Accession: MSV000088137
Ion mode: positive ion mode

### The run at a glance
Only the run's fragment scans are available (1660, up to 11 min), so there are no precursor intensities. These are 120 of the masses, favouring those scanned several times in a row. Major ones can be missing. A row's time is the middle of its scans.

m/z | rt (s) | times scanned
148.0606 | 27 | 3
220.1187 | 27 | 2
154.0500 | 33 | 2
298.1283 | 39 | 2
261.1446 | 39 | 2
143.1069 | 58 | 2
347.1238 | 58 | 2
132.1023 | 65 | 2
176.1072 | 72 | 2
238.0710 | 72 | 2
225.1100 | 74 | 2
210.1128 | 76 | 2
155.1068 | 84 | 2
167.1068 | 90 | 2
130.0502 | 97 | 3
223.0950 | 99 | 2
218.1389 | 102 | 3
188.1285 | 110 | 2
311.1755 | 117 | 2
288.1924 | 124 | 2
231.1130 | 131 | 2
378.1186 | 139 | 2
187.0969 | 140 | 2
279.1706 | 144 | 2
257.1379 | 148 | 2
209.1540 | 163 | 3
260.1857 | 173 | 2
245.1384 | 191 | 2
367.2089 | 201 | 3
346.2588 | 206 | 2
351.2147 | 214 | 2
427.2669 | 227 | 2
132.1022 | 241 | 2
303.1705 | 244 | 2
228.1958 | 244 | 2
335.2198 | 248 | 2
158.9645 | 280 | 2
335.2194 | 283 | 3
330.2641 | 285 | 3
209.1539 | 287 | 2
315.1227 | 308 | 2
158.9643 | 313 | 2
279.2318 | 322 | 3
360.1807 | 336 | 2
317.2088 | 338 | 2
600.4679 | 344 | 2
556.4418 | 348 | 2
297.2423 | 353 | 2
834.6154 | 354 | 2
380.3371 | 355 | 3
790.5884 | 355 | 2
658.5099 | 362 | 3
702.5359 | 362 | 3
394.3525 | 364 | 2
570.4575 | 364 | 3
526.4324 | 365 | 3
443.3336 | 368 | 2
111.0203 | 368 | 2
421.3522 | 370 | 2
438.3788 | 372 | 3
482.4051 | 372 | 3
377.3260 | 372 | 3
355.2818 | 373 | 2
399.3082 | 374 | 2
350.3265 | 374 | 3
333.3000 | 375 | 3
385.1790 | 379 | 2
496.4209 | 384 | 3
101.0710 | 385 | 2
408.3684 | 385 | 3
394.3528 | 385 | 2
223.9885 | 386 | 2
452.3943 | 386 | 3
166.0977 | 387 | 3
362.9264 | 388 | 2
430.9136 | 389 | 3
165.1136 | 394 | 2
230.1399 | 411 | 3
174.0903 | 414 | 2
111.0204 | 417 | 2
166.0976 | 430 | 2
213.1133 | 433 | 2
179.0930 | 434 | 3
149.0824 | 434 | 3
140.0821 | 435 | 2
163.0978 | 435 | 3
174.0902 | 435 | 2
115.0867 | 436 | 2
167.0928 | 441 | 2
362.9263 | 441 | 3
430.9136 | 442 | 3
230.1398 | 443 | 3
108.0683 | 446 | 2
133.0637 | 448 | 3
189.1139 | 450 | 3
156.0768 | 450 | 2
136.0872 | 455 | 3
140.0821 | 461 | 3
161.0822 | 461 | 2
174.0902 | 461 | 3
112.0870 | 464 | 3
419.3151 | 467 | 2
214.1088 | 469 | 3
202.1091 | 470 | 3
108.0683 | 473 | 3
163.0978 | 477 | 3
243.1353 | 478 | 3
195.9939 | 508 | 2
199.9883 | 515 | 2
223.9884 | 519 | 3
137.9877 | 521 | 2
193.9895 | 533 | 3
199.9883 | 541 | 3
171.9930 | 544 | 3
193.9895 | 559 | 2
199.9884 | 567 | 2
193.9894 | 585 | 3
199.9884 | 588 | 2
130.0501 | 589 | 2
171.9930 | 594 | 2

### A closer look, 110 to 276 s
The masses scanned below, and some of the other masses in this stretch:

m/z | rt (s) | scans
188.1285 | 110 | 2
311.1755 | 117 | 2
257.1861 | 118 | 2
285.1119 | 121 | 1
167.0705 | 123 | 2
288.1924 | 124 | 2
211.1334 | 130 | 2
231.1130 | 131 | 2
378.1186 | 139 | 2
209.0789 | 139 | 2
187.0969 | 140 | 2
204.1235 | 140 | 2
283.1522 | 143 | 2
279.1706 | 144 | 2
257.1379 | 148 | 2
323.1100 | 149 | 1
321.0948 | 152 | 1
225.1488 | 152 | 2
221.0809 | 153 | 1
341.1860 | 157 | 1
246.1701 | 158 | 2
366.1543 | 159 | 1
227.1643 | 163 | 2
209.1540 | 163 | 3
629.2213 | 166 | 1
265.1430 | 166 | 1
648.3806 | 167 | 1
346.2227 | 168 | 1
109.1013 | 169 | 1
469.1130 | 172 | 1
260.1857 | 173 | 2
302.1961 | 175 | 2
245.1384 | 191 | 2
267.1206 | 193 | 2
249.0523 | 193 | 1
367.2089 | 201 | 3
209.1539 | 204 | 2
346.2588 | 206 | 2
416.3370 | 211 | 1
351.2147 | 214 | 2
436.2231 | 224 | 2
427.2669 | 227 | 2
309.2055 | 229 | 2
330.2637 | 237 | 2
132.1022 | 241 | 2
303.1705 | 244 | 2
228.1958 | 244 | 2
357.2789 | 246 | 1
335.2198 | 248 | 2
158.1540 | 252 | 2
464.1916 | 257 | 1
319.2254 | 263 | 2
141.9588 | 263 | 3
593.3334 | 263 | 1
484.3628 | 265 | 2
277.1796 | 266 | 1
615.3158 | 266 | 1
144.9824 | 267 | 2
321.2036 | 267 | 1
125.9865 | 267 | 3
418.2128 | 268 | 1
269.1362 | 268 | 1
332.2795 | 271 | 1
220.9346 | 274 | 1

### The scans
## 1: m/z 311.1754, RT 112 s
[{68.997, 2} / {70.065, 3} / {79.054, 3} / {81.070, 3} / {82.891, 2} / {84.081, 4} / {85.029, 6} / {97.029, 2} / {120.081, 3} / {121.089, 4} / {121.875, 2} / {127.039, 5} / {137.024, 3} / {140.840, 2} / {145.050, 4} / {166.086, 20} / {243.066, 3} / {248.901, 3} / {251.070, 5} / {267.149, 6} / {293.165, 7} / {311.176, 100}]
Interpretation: Level 4: C19H22N2O2 | [M+H]+.
Fragment ions: 68.997 = C3HO2+ | 70.065 = C4H8N+ | 79.054 = C6H7+ | 81.070 = C6H9+ | 84.081 = C5H10N+ | 85.029 = C4H5O2+ | 97.029 = C5H5O2+ | 120.081 = C8H10N+ (loss of C11H13NO2) | 121.089 = C8H11N+• | 166.086 = C9H12NO2+ (loss of C10H11N) | 267.149 = C17H19N2O+ (loss of C2H4O) | 293.165 = C19H21N2O+ (loss of H2O) | 311.176 = C19H23N2O2+ (precursor)

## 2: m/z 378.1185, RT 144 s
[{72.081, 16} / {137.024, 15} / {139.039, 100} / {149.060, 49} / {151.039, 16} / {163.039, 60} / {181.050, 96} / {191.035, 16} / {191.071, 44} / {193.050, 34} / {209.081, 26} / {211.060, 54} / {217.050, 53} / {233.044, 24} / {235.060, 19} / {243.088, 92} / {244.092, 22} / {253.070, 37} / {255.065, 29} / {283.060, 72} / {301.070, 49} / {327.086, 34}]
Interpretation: Tentative composition C18H20NO8+.
Fragment ions: 137.024 = C7H5O3+ | 139.039 = C7H7O3+ | 149.060 = C9H9O2+ | 151.039 = C8H7O3+ | 163.039 = C9H7O3+ | 181.050 = C9H9O4+ (loss of C9H11NO4) | 191.035 = C10H7O4+ (loss of C8H13NO4) | 191.071 = C11H11O3+ (loss of C7H9NO5) | 193.050 = C10H9O4+ (loss of C8H11NO4) | 209.081 = C11H13O4+ (loss of C7H7NO4) | 211.060 = C10H11O5+ (loss of C8H9NO3) | 217.050 = C12H9O4+ (loss of C6H11NO4) | 233.044 = C12H9O5+ (loss of C6H11NO3) | 235.060 = C12H11O5+ (loss of C6H9NO3) | 243.088 = C11H15O6+ (loss of C7H5NO2) | 253.070 = C12H13O6+ (loss of C6H7NO2) | 255.065 = C15H11O4+ (loss of C3H9NO4) | 283.060 = C16H11O5+ | 301.070 = C16H13O6+ (loss of C2H7NO2)

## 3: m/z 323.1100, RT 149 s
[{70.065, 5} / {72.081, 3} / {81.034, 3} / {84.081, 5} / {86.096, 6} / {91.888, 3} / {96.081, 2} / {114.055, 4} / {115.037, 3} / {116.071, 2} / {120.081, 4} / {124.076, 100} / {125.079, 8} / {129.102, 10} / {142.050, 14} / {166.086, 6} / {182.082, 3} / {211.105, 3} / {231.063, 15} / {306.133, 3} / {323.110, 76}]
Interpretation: Low-mass fragments fit 142.050 C6H8NO3+, 129.102 C6H13N2O+, 124.076 C7H10NO+, 86.096 C5H12N+, 70.065 C4H8N+. Formula candidates: C12H15N6O5+, score 0.46.

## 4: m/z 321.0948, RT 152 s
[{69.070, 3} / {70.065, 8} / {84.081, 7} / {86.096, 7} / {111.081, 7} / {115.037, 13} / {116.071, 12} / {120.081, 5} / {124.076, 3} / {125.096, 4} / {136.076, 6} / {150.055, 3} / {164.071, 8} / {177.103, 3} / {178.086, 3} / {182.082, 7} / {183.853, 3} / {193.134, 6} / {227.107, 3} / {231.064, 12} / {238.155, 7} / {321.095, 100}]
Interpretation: Low-mass fragments fit 136.076 C8H10NO+, 125.096 C8H13O+, 124.076 C7H10NO+, 120.081 C8H10N+, 116.071 C5H10NO2+, 111.081 C7H11O+, 86.096 C5H12N+, 84.081 C5H10N+, 70.065 C4H8N+, 69.070 C5H9+. Possible markers: 136.076 (tyrosine immonium), 120.081 (phenylalanine immonium), 86.096 (leucine or isoleucine immonium).

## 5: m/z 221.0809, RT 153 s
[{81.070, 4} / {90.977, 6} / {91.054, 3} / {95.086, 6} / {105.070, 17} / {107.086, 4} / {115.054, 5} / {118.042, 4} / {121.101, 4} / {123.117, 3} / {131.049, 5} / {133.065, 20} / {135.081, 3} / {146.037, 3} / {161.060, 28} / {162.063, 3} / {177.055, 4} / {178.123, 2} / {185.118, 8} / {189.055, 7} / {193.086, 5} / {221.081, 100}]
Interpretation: The ion is C12H13O4+.
Fragment ions: 81.070 = C6H9+ (loss of C6H4O4) | 91.054 = C7H7+ (loss of C5H6O4) | 105.070 = C8H9+ (loss of C4H4O4) | 107.086 = C8H11+ (loss of C4H2O4) | 115.054 = C9H7+ (loss of C3H6O4) | 118.042 = C8H6O+• | 121.101 = C9H13+ (loss of C3O4) | 131.049 = C9H7O+ (loss of C3H6O3) | 133.065 = C9H9O+ (loss of C3H4O3) | 135.081 = C9H11O+ (loss of C3H2O3) | 161.060 = C10H9O2+ (loss of C2H4O2) | 177.055 = C10H9O3+ (loss of C2H4O) | 189.055 = C11H9O3+ (loss of CH4O) | 193.086 = C11H13O3+ (loss of CO) | 221.081 = C12H13O4+ (precursor)

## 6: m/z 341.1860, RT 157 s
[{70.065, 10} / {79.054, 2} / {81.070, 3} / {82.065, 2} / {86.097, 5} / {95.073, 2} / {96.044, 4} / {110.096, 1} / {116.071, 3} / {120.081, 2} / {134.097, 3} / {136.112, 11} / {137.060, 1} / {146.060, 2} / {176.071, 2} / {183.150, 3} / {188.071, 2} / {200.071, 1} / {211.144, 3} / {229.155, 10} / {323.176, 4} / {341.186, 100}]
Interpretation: Likely formula C20H24N2O3 ([M+H]+, ion C20H25N2O3+).
Fragment ions: 70.065 = C4H8N+ | 79.054 = C6H7+ | 81.070 = C6H9+ | 82.065 = C5H8N+ | 86.097 = C5H12N+ | 96.044 = C5H6NO+ | 110.096 = C7H12N+ | 116.071 = C5H10NO2+ | 120.081 = C8H10N+ | 134.097 = C9H12N+ | 136.112 = C9H14N+ | 137.060 = C8H9O2+ | 146.060 = C9H8NO+ (loss of C11H17NO2) | 176.071 = C10H10NO2+ (loss of C10H15NO) | 183.150 = C10H19N2O+ (loss of C10H6O2) | 188.071 = C11H10NO2+ (loss of C9H15NO) | 200.071 = C12H10NO2+ (loss of C8H15NO) | 211.144 = C11H19N2O2+ (loss of C9H6O) | 323.176 = C20H23N2O2+ (loss of H2O) | 341.186 = C20H25N2O3+ (precursor)
Candidates for C20H24N2O3 [M+H]+, with the chance of each: 3-hydroxyquinidine, C=CC1(O)CN2CCC1CC2C(O)c1ccnc2ccc(OC)cc12 (9%) | C=CC1CN2CCC1CC2C(O)C1=c2cc(OC)ccc2=NC(=O)C1 (8%) | C=CC1CN2CCC1CC2C(O)C1=C2OC2Nc2ccc(OC)cc21 (3%) | not listed (80%)

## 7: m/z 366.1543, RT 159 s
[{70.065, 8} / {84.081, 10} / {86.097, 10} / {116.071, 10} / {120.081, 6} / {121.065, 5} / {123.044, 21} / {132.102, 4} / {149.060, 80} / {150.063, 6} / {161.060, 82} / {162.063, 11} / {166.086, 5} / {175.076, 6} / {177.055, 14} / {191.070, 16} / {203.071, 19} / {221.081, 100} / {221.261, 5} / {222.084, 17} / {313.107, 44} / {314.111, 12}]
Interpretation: Likely formula C18H20O7 ([M+NH4]+, ion C18H24NO7+).
Fragment ions: 121.065 = C8H9O+ | 123.044 = C7H7O2+ | 149.060 = C9H9O2+ | 161.060 = C10H9O2+ | 166.086 = C9H12NO2+ | 175.076 = C11H11O2+ (loss of C7H13NO5) | 177.055 = C10H9O3+ (loss of C8H15NO4) | 191.070 = C11H11O3+ (loss of C7H13NO4) | 203.071 = C12H11O3+ (loss of C6H13NO4) | 221.081 = C12H13O4+ (loss of C6H11NO3) | 313.107 = C18H17O5+ (loss of 2 H2O + NH3)

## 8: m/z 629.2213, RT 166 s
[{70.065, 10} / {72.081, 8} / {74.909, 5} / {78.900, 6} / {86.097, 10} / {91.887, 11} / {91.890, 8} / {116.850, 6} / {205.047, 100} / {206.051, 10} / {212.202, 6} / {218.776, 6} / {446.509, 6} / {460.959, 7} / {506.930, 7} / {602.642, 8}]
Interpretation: Low-mass fragments fit 86.097 C5H12N+, 72.081 C4H10N+, 70.065 C4H8N+.

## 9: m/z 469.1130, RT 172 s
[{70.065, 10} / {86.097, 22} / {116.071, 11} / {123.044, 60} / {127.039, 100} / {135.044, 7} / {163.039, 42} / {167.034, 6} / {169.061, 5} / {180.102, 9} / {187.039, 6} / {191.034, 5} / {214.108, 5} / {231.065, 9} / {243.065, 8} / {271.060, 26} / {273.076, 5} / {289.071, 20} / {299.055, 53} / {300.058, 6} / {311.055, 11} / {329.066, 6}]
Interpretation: Low-mass fragments fit 127.039 C6H7O3+, 123.044 C7H7O2+, 116.071 C5H10NO2+, 86.097 C5H12N+, 70.065 C4H8N+. Possible markers: 86.097 (leucine or isoleucine immonium).

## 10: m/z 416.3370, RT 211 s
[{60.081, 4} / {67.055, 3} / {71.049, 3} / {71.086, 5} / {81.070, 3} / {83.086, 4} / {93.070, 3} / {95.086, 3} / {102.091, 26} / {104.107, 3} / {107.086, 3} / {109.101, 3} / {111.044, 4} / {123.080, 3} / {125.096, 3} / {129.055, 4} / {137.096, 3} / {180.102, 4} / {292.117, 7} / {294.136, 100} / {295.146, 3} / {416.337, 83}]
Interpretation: Low-mass fragments fit 102.091 C5H12NO+, 71.086 C5H11+.

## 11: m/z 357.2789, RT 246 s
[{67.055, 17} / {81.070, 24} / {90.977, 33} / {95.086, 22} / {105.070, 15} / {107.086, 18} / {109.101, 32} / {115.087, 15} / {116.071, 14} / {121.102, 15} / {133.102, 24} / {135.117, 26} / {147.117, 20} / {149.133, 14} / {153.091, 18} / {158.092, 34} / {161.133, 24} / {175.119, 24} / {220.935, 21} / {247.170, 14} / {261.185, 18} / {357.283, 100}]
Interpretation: Low-mass fragments fit 161.133 C12H17+, 153.091 C9H13O2+, 149.133 C11H17+, 147.117 C11H15+, 135.117 C10H15+, 133.102 C10H13+, 121.102 C9H13+, 116.071 C5H10NO2+, 115.087 C5H11N2O+, 109.101 C8H13+, 107.086 C8H11+, 105.070 C8H9+, 95.086 C7H11+, 81.070 C6H9+, 67.055 C5H7+.

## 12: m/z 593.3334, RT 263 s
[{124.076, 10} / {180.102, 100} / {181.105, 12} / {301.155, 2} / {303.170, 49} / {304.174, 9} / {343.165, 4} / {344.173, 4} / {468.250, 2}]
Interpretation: [M+H]+ of C33H44N4O6; best candidate, uncertain: Urobilinogen, CCC1=C(C)C(Cc2[nH]c(Cc3[nH]c(CC4NC(=O)C(C)=C4CC)c(C)c3CCC(=O)O)c(CCC(=O)O)c2C)NC1=O. Class: Tetrapyrroles and derivatives.
Fragment ions: 124.076 = C7H10NO+ | 180.102 = C10H14NO2+ | 303.170 = C17H23N2O3+
Candidates for C33H44N4O6 [M+H]+, with the chance of each: Urobilinogen, CCC1=C(C)C(Cc2[nH]c(Cc3[nH]c(CC4NC(=O)C(C)=C4CC)c(C)c3CCC(=O)O)c(CCC(=O)O)c2C)NC1=O (65%) | CCC1=C(C)C(Cc2[nH]c(Cc3[nH]c(CC4NC(=O)C(CC)=C4C)c(C)c3CCC(=O)O)c(CCC(=O)O)c2C)NC1=O (6%) | not listed (29%)

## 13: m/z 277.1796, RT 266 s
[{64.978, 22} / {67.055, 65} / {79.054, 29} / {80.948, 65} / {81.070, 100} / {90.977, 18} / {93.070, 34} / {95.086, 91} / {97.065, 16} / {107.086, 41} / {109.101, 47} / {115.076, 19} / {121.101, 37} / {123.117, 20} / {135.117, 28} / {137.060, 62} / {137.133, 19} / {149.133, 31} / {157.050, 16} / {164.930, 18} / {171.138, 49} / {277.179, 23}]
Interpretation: Tentative composition C17H25O3+. A better scan would help confirm this.
Fragment ions: 67.055 = C5H7+ | 79.054 = C6H7+ (loss of C11H18O3) | 81.070 = C6H9+ (loss of C11H16O3) | 93.070 = C7H9+ (loss of C10H16O3) | 95.086 = C7H11+ (loss of C10H14O3) | 97.065 = C6H9O+ (loss of C11H16O2) | 107.086 = C8H11+ (loss of C9H14O3) | 109.101 = C8H13+ (loss of C9H12O3) | 115.076 = C6H11O2+ (loss of C11H14O) | 121.101 = C9H13+ (loss of C8H12O3) | 123.117 = C9H15+ (loss of C8H10O3) | 135.117 = C10H15+ (loss of C7H10O3) | 137.060 = C8H9O2+ (loss of C9H16O) | 137.133 = C10H17+ (loss of C7H8O3) | 149.133 = C11H17+ (loss of C6H8O3) | 171.138 = C10H19O2+ (loss of C7H6O) | 277.179 = C17H25O3+ (precursor)

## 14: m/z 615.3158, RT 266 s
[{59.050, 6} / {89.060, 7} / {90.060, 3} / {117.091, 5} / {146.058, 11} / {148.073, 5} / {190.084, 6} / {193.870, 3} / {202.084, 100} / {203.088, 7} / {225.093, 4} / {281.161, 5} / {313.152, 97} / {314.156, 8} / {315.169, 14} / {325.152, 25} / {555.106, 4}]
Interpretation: Appears at about the same time as scan 12, and together they fit one molecule, C33H44N4O6, as [M+H]+ there and [M+Na]+ here. [M+Na]+ of C33H44N4O6; best candidate, uncertain: Urobilinogen, CCC1=C(C)C(Cc2[nH]c(Cc3[nH]c(CC4NC(=O)C(C)=C4CC)c(C)c3CCC(=O)O)c(CCC(=O)O)c2C)NC1=O. Class: Tetrapyrroles and derivatives.
Fragment ions: 59.050 = C3H7O+ | 117.091 = C6H13O2+ | 146.058 = C7H9NNaO+ | 148.073 = C7H11NNaO+ | 190.084 = C9H13NNaO2+ | 202.084 = C10H13NNaO2+ | 281.161 = C13H21N4O3+ | 313.152 = C16H22N2NaO3+ | 315.169 = C16H24N2NaO3+
Candidates for C33H44N4O6 [M+Na]+, with the chance of each: Urobilinogen, CCC1=C(C)C(Cc2[nH]c(Cc3[nH]c(CC4NC(=O)C(C)=C4CC)c(C)c3CCC(=O)O)c(CCC(=O)O)c2C)NC1=O (55%) | CCC1=C(C)C(Cc2[nH]c(Cc3[nH]c(CC4NC(=O)C(CC)=C4C)c(C)c3CCC(=O)O)c(CCC(=O)O)c2C)NC1=O (16%) | not listed (29%)

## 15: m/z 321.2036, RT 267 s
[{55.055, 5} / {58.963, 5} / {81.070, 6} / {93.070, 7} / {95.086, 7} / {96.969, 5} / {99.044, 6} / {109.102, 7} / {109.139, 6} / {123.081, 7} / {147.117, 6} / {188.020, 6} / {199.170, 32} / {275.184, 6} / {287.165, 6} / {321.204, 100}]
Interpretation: Tentative composition C17H30NaO4+. This ion alone may not settle the call.
Fragment ions: 55.055 = C4H7+ | 81.070 = C6H9+ | 93.070 = C7H9+ | 95.086 = C7H11+ | 99.044 = C5H7O2+ | 109.102 = C8H13+ | 123.081 = C8H11O+ (loss of C9H19NaO3) | 147.117 = C11H15+ | 199.170 = C12H23O2+ (loss of C5H7NaO2) | 321.204 = C17H30NaO4+ (precursor)

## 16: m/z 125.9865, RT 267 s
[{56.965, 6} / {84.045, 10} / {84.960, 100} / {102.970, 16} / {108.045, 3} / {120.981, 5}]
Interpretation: Probably not a sample metabolite as such: calcium adduct ion, CaC3H4NO2+.

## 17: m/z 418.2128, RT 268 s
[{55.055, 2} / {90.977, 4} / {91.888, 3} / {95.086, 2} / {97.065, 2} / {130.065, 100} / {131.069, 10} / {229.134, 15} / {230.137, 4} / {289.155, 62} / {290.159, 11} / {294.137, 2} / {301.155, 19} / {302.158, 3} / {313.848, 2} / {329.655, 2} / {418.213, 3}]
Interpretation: Likely formula C25H27N3O3 ([M+H]+, ion C25H28N3O3+).
Fragment ions: 130.065 = C9H8N+ | 229.134 = C14H17N2O+ (loss of C11H11NO2) | 289.155 = C16H21N2O3+ (loss of C9H7N) | 301.155 = C17H21N2O3+ (loss of C8H7N) | 418.213 = C25H28N3O3+ (precursor)

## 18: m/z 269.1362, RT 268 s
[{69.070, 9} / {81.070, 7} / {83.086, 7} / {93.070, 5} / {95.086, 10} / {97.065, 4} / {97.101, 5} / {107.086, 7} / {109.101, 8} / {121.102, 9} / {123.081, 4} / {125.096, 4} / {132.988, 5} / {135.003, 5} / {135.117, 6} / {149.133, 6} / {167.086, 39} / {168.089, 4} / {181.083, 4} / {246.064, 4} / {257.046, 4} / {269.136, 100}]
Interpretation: Tentative composition C12H22NaO5+.
Fragment ions: 69.070 = C5H9+ | 81.070 = C6H9+ (loss of C6H13NaO5) | 83.086 = C6H11+ (loss of C6H11NaO5) | 93.070 = C7H9+ | 95.086 = C7H11+ (loss of C5H11NaO5) | 97.065 = C6H9O+ (loss of C6H13NaO4) | 97.101 = C7H13+ (loss of C5H9NaO5) | 107.086 = C8H11+ | 109.101 = C8H13+ (loss of C4H9NaO5) | 121.102 = C9H13+ | 123.081 = C8H11O+ | 125.096 = C8H13O+ (loss of C4H9NaO4) | 135.117 = C10H15+ | 149.133 = C11H17+ | 181.083 = C8H14NaO3+ (loss of C4H8O2) | 269.136 = C12H22NaO5+ (precursor)

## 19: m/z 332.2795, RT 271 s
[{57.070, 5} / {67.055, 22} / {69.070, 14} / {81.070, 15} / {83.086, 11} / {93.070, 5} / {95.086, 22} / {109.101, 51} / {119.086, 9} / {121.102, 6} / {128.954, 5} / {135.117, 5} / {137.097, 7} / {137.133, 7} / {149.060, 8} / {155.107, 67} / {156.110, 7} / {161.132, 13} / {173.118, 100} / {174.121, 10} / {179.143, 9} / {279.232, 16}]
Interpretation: Likely formula C18H34O4 ([M+NH4]+, ion C18H38NO4+). Class: Fatty Acyls.
Fragment ions: 57.070 = C4H9+ | 67.055 = C5H7+ | 69.070 = C5H9+ | 81.070 = C6H9+ | 83.086 = C6H11+ | 93.070 = C7H9+ | 95.086 = C7H11+ | 109.101 = C8H13+ | 119.086 = C9H11+ | 121.102 = C9H13+ | 135.117 = C10H15+ | 137.097 = C9H13O+ | 137.133 = C10H17+ | 155.107 = C9H15O2+ | 161.132 = C12H17+ | 173.118 = C9H17O3+ (loss of C9H21NO) | 179.143 = C12H19O+ | 279.232 = C18H31O2+ (loss of 2 H2O + NH3)

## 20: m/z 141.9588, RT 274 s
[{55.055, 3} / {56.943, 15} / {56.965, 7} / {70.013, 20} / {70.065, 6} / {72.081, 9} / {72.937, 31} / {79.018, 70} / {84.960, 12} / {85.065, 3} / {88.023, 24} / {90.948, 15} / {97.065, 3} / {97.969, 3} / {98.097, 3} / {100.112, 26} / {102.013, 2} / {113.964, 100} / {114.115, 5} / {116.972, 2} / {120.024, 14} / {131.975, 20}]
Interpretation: Probably not a sample metabolite as such: iron adduct ion, FeC3H4NO2+.

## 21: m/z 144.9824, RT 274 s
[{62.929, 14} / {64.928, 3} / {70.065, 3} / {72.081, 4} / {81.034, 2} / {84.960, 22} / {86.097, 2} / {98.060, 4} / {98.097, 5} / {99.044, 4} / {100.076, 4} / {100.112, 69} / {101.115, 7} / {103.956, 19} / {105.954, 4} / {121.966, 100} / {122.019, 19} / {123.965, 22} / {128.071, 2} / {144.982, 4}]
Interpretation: Reads as inorganic or metal-containing ion. A better scan would help confirm this.

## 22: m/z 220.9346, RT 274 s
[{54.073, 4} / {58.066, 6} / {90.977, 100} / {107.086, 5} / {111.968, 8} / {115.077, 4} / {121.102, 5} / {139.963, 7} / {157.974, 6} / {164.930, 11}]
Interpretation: Reads as inorganic or metal-containing ion.

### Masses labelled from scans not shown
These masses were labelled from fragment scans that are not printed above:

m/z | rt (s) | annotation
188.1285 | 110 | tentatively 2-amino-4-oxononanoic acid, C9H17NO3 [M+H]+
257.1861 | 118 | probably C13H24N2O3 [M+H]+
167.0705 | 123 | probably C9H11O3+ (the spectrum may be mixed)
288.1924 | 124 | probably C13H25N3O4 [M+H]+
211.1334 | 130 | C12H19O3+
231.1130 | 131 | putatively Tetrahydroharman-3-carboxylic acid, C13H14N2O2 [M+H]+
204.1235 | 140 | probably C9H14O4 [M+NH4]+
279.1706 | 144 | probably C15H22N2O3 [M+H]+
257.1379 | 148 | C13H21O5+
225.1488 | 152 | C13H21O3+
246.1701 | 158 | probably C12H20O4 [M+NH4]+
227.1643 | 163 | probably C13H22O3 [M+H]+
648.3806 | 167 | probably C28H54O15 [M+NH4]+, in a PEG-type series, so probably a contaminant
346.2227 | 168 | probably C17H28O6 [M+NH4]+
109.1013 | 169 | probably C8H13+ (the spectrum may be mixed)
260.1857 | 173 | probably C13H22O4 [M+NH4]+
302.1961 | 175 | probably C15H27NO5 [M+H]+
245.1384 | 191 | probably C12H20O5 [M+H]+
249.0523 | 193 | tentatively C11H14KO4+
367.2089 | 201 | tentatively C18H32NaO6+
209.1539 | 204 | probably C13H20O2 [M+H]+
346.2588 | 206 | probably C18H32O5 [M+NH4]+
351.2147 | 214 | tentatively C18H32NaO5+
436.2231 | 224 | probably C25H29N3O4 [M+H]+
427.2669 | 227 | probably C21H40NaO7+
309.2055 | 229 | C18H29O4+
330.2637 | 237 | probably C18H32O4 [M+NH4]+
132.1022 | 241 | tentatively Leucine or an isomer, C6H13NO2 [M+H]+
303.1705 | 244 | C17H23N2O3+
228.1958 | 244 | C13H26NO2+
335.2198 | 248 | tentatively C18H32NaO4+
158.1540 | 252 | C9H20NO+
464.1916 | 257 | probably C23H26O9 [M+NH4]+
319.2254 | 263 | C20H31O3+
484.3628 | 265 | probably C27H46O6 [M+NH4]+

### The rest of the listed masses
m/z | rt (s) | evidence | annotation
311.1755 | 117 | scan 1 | probably C19H22N2O2 [M+H]+
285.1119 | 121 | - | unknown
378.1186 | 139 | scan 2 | tentatively C18H20NO8+
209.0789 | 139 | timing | probably [M+Na]+ of the molecule that gives 204.1235 (C9H14O4)
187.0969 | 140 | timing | probably [M+H]+ of the molecule that gives 204.1235 (C9H14O4)
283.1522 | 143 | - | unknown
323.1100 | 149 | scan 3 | unknown
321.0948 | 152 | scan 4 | unknown
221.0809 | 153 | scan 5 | C12H13O4+
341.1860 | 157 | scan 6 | probably C20H24N2O3 [M+H]+
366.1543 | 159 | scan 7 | probably C18H20O7 [M+NH4]+
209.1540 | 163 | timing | probably [M+H-H2O]+ of the molecule that gives 227.1643 (C13H22O3)
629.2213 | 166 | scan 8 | unknown
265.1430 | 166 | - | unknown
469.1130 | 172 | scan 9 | unknown
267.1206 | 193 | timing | probably [M+Na]+ of the molecule that gives 245.1384 (C12H20O5)
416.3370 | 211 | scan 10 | unknown
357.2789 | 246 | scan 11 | unknown
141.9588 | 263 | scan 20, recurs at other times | probably an iron adduct ion (perhaps background, or a peak's tail)
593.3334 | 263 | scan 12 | tentatively Urobilinogen, C33H44N4O6 [M+H]+
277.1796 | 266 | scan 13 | tentatively C17H25O3+
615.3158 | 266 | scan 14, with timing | probably [M+Na]+ of the molecule that gives 593.3334 (tentatively Urobilinogen)
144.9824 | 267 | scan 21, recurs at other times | probably an inorganic or metal-containing ion (perhaps background, or a peak's tail)
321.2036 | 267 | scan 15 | tentatively C17H30NaO4+
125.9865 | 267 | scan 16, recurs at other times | probably a calcium adduct ion (perhaps background, or a peak's tail)
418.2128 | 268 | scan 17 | probably C25H27N3O3 [M+H]+
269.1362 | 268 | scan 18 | tentatively C12H22NaO5+
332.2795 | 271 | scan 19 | probably C18H34O4 [M+NH4]+
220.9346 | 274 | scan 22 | probably an inorganic or metal-containing ion

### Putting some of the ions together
- At 140 s, 3 masses probably come from one molecule, C9H14O4: 204.1235 [M+NH4]+, 187.0969 [M+H]+ and 209.0789 [M+Na]+.
- At 163 s, 2 masses probably come from one molecule, C13H22O3: 227.1643 [M+H]+ and 209.1540 [M+H-H2O]+.
- At 191 s, 2 masses probably come from one molecule, C12H20O5: 245.1384 [M+H]+ and 267.1206 [M+Na]+.
- At 263 s, 2 masses probably come from one molecule, tentatively Urobilinogen (C33H44N4O6): 593.3334 [M+H]+ and 615.3158 [M+Na]+.